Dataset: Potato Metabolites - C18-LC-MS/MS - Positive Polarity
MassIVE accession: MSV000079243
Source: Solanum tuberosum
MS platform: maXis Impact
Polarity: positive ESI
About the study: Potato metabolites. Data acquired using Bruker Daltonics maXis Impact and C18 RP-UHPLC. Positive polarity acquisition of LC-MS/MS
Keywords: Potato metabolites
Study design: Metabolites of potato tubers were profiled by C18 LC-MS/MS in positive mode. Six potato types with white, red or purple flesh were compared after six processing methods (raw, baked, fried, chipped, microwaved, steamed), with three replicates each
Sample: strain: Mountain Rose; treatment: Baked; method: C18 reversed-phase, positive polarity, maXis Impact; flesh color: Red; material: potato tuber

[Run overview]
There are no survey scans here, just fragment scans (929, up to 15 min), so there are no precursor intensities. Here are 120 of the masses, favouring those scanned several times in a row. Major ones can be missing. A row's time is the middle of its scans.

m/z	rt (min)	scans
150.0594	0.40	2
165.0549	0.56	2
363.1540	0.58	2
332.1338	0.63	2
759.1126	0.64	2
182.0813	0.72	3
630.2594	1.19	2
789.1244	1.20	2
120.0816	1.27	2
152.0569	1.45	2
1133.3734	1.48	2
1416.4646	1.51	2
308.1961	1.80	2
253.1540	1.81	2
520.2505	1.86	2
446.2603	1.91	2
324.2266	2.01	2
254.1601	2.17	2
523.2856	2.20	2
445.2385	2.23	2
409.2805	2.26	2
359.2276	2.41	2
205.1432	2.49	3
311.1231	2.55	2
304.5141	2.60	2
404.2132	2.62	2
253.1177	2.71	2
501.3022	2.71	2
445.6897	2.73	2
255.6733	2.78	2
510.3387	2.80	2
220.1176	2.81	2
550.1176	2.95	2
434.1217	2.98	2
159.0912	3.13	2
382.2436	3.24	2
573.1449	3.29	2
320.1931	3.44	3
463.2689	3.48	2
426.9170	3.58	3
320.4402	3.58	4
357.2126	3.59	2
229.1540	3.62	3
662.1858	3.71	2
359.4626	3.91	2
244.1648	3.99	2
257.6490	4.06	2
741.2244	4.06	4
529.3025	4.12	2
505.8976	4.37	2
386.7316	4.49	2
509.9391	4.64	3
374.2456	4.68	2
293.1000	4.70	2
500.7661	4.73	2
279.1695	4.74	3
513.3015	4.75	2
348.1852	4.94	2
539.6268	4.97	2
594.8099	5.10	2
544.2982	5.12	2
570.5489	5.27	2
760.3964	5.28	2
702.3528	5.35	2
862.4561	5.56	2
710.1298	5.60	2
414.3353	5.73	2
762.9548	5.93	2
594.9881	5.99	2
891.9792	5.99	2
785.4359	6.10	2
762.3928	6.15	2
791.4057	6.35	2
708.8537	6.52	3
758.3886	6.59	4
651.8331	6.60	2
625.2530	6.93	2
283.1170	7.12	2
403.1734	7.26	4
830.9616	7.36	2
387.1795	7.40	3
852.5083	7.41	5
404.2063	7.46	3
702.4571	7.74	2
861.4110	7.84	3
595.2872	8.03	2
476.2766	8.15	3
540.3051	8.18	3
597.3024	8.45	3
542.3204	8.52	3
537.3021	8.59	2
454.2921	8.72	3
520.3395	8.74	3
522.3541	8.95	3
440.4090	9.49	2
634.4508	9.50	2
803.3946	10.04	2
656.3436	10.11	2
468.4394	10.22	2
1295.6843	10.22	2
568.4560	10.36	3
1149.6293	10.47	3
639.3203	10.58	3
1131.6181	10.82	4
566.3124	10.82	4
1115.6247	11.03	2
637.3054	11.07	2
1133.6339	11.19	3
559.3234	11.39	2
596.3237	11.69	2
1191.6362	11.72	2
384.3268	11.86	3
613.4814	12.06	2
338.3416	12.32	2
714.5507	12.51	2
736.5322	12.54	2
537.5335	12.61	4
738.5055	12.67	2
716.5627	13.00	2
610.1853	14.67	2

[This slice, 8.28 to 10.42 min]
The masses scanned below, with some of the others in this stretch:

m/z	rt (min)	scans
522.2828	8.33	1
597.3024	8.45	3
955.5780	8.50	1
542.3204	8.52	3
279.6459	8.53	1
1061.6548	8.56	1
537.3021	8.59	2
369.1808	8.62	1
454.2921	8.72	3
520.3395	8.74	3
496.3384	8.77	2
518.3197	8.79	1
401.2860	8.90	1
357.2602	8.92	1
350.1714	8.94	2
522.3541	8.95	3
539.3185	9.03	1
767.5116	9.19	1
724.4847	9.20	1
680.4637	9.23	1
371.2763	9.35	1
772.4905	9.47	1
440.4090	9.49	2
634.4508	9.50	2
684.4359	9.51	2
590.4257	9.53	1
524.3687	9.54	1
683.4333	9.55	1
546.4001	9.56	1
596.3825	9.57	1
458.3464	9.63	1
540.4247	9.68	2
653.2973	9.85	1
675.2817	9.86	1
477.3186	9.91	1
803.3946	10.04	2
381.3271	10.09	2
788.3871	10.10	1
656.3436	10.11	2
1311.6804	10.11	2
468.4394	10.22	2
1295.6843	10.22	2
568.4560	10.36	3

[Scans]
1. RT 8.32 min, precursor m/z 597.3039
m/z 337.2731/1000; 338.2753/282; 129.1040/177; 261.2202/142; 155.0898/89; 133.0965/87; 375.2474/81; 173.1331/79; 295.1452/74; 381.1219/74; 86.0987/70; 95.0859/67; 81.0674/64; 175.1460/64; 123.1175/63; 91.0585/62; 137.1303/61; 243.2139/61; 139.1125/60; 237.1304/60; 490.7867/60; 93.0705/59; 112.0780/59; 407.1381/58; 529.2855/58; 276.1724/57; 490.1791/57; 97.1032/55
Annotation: By mass alone: 173.1331 C13H17+, 123.1175 C9H15+, 95.0859 C7H11+, 93.0705 C7H9+.

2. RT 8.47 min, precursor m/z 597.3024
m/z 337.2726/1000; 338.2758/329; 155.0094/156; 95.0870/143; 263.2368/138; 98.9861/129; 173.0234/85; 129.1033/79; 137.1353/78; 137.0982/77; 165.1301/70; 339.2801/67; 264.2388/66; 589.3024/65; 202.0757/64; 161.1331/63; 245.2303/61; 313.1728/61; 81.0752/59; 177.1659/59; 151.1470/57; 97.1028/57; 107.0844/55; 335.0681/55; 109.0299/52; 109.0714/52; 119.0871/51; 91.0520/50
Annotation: Tentatively the lipid LPI 18:2 (C27H49O12P, [M+H]+).
Peaks: 107.0844 = C8H11+; 151.1470 = C11H19+; 155.0094 = C3H8O5P+; 161.1331 = C12H17+; 263.2368 = C18H31O+; 337.2726 = C21H37O3+

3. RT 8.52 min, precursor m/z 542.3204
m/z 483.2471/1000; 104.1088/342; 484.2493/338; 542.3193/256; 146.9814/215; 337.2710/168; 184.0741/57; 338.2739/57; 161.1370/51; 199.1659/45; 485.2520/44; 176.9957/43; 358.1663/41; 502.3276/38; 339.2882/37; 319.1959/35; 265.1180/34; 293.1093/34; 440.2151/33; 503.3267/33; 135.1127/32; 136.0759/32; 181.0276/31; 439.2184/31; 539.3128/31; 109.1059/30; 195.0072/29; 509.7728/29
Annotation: C26H50NNaO7P+; most likely C26H50NO7P as [M+Na]+. No structure assigned. Likely class: Glycerophospholipids.
Peaks: 146.9814 = C2H5NaO4P+; 483.2471 = C23H41NaO7P+ (loss of C3H9N); 542.3193 = C26H50NNaO7P+ precursor

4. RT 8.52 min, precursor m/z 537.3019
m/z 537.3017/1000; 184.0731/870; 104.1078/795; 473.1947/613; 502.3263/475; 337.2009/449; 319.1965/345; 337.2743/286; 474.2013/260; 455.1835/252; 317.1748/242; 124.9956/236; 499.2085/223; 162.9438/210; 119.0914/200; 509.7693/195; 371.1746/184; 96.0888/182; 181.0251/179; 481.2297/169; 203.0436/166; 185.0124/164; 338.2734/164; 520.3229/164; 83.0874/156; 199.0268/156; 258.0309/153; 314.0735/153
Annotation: By mass alone: 104.1078 C5H14NO+. Commonly read as 104.1078 (choline), though other structures fit.

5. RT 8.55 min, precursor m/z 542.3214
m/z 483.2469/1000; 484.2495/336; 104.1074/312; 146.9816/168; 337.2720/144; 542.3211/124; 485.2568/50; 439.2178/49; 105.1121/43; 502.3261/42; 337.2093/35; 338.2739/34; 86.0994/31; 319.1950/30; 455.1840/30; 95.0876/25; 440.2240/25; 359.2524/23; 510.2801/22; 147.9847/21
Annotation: C26H50NNaO7P+; most likely C26H50NO7P as [M+Na]+. No structure assigned. Likely class: Glycerophospholipids.
Peaks: 104.1074 = C5H14NO+; 146.9816 = C2H5NaO4P+; 439.2178 = C21H37NaO6P+ (loss of C5H13NO); 483.2469 = C23H41NaO7P+ (loss of C3H9N); 542.3211 = C26H50NNaO7P+ precursor

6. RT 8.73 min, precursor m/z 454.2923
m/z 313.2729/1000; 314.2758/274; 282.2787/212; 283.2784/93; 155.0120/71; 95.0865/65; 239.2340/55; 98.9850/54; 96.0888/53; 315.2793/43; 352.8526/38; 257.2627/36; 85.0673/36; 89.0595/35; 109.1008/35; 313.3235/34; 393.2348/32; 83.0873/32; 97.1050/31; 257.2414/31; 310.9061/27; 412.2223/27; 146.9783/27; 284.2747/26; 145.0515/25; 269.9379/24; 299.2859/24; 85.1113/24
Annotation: Likely the lipid LPE 16:0 (C21H44NO7P, [M+H]+).
Peaks: 95.0865 = C7H11+; 98.9850 = H4O4P+; 282.2787 = C18H36NO+ (loss of C3H9O6P); 313.2729 = C19H37O3+ (loss of C2H8NO4P)

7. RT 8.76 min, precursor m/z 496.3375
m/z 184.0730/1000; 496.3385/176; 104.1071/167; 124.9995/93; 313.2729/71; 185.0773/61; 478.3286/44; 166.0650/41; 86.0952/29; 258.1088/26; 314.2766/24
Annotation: Level 3: LPC 16:0 | C24H50NO7P | [M+H]+. Branching and the place of the chain on the backbone are not determined.
Peaks: 104.1071 = C5H14NO+; 124.9995 = C2H6O4P+; 166.0650 = C12H8N+; 184.0730 = C5H15NO4P+; 313.2729 = C19H37O3+ (loss of C5H14NO4P); 478.3286 = C24H49NO6P+ (loss of H2O); 496.3385 = C24H51NO7P+ precursor

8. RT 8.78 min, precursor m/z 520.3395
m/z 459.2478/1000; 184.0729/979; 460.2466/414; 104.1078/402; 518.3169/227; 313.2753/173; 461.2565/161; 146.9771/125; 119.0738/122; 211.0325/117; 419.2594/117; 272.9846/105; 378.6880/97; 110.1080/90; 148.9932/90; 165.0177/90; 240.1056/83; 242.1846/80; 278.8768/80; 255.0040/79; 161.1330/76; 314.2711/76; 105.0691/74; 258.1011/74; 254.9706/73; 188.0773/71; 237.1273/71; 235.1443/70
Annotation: Tentative composition C26H51NO7P+.

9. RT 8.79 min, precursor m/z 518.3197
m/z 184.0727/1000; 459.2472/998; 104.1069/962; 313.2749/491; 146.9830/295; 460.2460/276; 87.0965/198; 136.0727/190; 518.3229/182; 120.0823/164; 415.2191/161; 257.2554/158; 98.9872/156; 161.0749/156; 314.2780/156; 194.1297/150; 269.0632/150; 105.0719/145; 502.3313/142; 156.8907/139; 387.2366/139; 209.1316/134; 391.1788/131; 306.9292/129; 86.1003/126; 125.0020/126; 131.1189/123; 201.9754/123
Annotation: Elutes with scan 7, and the two masses fit one molecule, C24H50NO7P, as [M+H]+ there and [M+Na]+ here. So this ion is probably C24H50NNaO7P+.
Peaks: 104.1069 = C5H14NO+; 136.0727 = C6H11NNaO+; 313.2749 = C19H37O3+; 415.2191 = C19H37NaO6P+ (loss of C5H13NO); 459.2472 = C21H41NaO7P+ (loss of C3H9N); 460.2460 = C20H40NNaO7P+ (loss of C4H10); 518.3229 = C24H50NNaO7P+ precursor

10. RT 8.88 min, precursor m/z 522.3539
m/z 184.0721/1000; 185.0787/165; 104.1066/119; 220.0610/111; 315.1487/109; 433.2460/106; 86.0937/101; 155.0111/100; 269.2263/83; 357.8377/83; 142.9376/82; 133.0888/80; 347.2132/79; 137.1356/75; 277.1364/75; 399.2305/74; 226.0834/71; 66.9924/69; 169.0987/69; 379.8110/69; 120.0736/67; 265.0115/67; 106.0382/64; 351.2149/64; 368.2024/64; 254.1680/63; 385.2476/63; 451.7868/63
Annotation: Lipid: LPC 18:1 (C26H52NO7P, [M+H]+).
Peaks: 104.1066 = C5H14NO+; 155.0111 = C3H8O5P+; 169.0987 = C6H18O3P+; 184.0721 = C5H15NO4P+; 226.0834 = C7H17NO5P+; 269.2263 = C20H29+

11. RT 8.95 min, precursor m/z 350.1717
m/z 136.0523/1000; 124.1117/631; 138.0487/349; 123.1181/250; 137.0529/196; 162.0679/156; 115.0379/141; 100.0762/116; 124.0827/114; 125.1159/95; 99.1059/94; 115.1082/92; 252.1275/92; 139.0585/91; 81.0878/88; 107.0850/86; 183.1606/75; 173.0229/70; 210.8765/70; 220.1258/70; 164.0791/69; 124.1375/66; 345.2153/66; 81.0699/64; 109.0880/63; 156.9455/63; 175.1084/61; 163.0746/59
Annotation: By mass alone: 123.1181 C9H15+, 81.0699 C6H9+.

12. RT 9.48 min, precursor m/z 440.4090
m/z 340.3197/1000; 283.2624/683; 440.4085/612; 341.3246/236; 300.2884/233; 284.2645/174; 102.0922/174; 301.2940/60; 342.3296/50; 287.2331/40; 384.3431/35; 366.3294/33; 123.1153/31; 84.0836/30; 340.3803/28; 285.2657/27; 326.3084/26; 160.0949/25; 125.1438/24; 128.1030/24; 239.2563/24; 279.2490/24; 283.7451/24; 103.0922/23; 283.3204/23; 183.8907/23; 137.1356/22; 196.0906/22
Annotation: C27H54NO3+; most likely C27H53NO3 as [M+H]+. No structure assigned.
Ranked candidates for C27H53NO3 [M+H]+: CCCCCCCCCCCCCCCC(=O)OCCN1C(C)(C)CC(O)CC1(C)C (in silico) 0.20; none of these 0.80
Peaks: 102.0922 = C5H12NO+; 283.2624 = C18H35O2+ (loss of C9H19NO); 300.2884 = C18H38NO2+ (loss of C9H16O); 340.3197 = C21H42NO2+ (loss of C6H12O); 440.4085 = C27H54NO3+ precursor

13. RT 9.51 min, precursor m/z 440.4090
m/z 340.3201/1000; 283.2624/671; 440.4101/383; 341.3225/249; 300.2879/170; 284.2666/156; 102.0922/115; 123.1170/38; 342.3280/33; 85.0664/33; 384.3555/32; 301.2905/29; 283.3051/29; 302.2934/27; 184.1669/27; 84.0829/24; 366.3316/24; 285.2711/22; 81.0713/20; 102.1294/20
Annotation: C27H54NO3+; most likely C27H53NO3 as [M+H]+. No structure assigned.
Ranked candidates for C27H53NO3 [M+H]+: CCCCCCCCCCCCCCCC(=O)OCCN1C(C)(C)CC(O)CC1(C)C (in silico) 0.20; none of these 0.80
Peaks: 102.0922 = C5H12NO+; 283.2624 = C18H35O2+ (loss of C9H19NO); 300.2879 = C18H38NO2+ (loss of C9H16O); 340.3201 = C21H42NO2+ (loss of C6H12O); 440.4101 = C27H54NO3+ precursor

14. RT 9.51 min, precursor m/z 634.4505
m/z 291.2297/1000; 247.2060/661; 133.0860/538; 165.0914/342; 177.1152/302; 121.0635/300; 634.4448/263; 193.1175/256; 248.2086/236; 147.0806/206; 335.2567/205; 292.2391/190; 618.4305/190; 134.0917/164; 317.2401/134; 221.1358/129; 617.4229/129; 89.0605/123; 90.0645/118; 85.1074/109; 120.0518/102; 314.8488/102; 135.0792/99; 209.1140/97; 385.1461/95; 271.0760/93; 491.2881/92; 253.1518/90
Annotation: Composition C33H64NO10+; not identified further.
Peaks: 89.0605 = C4H9O2+; 121.0635 = C8H9O+; 133.0860 = C6H13O3+; 135.0792 = C9H11O+; 147.0806 = C10H11O+; 165.0914 = C10H13O2+; 247.2060 = C17H27O+; 291.2297 = C19H31O2+; 335.2567 = C21H35O3+; 491.2881 = C24H43O10+ (loss of C9H21N); 617.4229 = C33H61O10+ (loss of NH3); 634.4448 = C33H64NO10+ precursor

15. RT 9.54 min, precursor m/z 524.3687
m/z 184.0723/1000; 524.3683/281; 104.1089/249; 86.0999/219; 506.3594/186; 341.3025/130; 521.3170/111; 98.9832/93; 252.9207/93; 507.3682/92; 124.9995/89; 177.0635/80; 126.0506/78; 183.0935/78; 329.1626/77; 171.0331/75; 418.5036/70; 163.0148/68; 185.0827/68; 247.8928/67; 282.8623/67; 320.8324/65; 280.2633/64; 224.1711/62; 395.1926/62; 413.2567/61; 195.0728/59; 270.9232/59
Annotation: Composition C26H55NO7P+; not identified further. Likely class: Glycerophospholipids.
Peaks: 98.9832 = H4O4P+; 124.9995 = C2H6O4P+; 163.0148 = C5H8O4P+; 184.0723 = C5H15NO4P+; 280.2633 = C18H34NO+; 341.3025 = C21H41O3+ (loss of C5H14NO4P); 506.3594 = C26H53NO6P+ (loss of H2O); 524.3683 = C26H55NO7P+ precursor

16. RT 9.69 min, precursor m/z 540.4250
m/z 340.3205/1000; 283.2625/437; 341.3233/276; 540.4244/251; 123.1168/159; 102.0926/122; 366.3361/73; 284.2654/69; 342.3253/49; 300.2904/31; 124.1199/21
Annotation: C31H58NO6+; most likely C31H57NO6 as [M+H]+. No structure assigned. Likely class: Fatty Acyls.
Ranked candidates for C31H57NO6 [M+H]+: CCCCCCCCCCCCCCCC(=O)OCCN1C(C)(C)CC(OC(=O)CCC(=O)O)CC1(C)C (in silico) 0.23; none of these 0.77
Peaks: 102.0926 = C5H12NO+; 123.1168 = C9H15+; 283.2625 = C18H35O2+; 340.3205 = C21H42NO2+; 366.3361 = C23H44NO2+ (loss of C8H14O4); 540.4244 = C31H58NO6+ precursor

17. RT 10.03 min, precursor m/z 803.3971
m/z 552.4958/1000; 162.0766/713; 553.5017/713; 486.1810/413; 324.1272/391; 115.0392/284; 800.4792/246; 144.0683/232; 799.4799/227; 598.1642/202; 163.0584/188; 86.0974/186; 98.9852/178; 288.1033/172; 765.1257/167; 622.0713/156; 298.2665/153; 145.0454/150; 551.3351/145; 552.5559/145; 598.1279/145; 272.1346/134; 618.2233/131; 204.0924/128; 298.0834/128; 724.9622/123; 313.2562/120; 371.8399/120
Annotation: By mass alone: 115.0392 C5H7O3+, 86.0974 C5H12N+. Commonly read as 86.0974 (leucine or isoleucine immonium), though other structures fit.

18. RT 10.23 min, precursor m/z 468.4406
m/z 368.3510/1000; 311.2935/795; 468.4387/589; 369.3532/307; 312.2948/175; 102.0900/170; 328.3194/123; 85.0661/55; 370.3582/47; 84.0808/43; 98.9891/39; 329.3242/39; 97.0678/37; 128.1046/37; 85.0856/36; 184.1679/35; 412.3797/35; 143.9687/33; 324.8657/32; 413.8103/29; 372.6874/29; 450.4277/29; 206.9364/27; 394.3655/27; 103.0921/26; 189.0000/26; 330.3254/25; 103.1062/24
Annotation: Tentatively CCCCCCCCCCCCCCCCCC(=O)OCCN1C(C)(C)CC(O)CC1(C)C or a related isomer (C29H57NO3, [M+H]+). Likely class: Fatty Acyls.
Peaks: 84.0808 = C5H10N+; 85.0661 = C5H9O+; 102.0900 = C5H12NO+; 311.2935 = C20H39O2+ (loss of C9H19NO); 328.3194 = C20H42NO2+ (loss of C9H16O); 368.3510 = C23H46NO2+ (loss of C6H12O); 468.4387 = C29H58NO3+ precursor

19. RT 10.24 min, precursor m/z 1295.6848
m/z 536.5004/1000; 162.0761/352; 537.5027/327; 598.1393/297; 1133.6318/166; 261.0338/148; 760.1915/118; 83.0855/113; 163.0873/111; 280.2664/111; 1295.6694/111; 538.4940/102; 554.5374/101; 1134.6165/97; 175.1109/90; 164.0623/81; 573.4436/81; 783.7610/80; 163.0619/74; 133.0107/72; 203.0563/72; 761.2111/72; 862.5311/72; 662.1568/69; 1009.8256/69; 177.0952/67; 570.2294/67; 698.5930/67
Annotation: Neutral losses: C6H10O5 to 1133.6318. By mass alone: 83.0855 C6H11+.

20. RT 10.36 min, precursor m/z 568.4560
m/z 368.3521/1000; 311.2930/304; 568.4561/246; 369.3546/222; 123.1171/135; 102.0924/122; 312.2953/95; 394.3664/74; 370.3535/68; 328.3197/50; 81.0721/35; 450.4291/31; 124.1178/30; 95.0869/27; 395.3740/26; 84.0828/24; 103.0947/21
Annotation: C33H62NO6+; most likely C33H61NO6 as [M+H]+. No structure assigned.
Ranked candidates for C33H61NO6 [M+H]+: CCCCCCCCCCCCCCCCCC(=O)OCCN1C(C)(C)CC(OC(=O)CCC(=O)O)CC1(C)C (in silico) 0.21; none of these 0.79
Peaks: 102.0924 = C5H12NO+; 123.1171 = C9H15+; 311.2930 = C20H39O2+; 328.3197 = C20H42NO2+; 368.3521 = C23H46NO2+; 394.3664 = C25H48NO2+ (loss of C8H14O4); 568.4561 = C33H62NO6+ precursor

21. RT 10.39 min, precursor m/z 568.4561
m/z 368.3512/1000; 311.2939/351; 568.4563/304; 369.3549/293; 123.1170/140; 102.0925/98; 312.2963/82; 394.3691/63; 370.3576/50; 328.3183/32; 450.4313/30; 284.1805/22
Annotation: C33H62NO6+; most likely C33H61NO6 as [M+H]+. No structure assigned.
Ranked candidates for C33H61NO6 [M+H]+: CCCCCCCCCCCCCCCCCC(=O)OCCN1C(C)(C)CC(OC(=O)CCC(=O)O)CC1(C)C (in silico) 0.21; none of these 0.79
Peaks: 102.0925 = C5H12NO+; 123.1170 = C9H15+; 311.2939 = C20H39O2+; 368.3512 = C23H46NO2+; 394.3691 = C25H48NO2+ (loss of C8H14O4); 568.4563 = C33H62NO6+ precursor

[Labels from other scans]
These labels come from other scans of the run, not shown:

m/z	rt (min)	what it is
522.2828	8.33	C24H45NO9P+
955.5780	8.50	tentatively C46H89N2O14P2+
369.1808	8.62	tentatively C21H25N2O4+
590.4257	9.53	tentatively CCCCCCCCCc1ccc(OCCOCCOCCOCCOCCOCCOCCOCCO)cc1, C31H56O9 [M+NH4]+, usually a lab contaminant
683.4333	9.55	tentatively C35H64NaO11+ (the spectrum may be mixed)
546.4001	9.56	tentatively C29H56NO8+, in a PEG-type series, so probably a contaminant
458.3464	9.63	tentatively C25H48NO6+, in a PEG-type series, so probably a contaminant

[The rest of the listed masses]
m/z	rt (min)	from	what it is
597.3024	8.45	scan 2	tentatively LPI 18:2, C27H49O12P [M+H]+
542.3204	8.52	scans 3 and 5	probably C26H50NO7P [M+Na]+
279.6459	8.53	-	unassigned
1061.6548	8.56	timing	probably [2M+Na]+ of the molecule that gives 542.3204 (C26H50NO7P)
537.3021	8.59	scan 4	unassigned
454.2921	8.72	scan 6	likely LPE 16:0, C21H44NO7P [M+H]+
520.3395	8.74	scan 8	tentatively C26H51NO7P+
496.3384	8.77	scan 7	LPC 16:0, C24H50NO7P [M+H]+
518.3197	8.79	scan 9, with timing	probably [M+Na]+ of the molecule that gives 496.3384 (LPC 16:0)
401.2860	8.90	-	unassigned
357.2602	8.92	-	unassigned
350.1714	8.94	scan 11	unassigned
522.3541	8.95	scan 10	LPC 18:1, C26H52NO7P [M+H]+
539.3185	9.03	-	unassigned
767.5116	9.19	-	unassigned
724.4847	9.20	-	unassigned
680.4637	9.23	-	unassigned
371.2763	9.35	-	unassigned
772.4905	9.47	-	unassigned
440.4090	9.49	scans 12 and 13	probably C27H53NO3 [M+H]+
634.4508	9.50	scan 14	C33H64NO10+, in a PEG-type series, so probably a contaminant
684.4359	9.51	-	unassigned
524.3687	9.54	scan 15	C26H55NO7P+
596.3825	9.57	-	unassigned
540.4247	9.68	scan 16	probably C31H57NO6 [M+H]+
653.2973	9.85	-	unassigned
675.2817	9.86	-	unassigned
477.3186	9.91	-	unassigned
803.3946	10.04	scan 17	unassigned
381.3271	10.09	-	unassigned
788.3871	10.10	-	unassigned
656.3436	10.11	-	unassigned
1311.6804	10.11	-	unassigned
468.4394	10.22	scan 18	tentatively CCCCCCCCCCCCCCCCCC(=O)OCCN1C(C)(C)CC(O)CC1(C)C or an isomer, C29H57NO3 [M+H]+, usually a lab contaminant
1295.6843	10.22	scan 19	unassigned
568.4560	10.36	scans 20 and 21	probably C33H61NO6 [M+H]+

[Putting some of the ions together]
- At 8.52 min, 2 masses probably come from one molecule, C26H50NO7P: 542.3204 [M+Na]+ and 1061.6548 [2M+Na]+.
- At 8.77 min, 2 masses probably come from one molecule, LPC 16:0 (C24H50NO7P): 496.3384 [M+H]+ and 518.3197 [M+Na]+.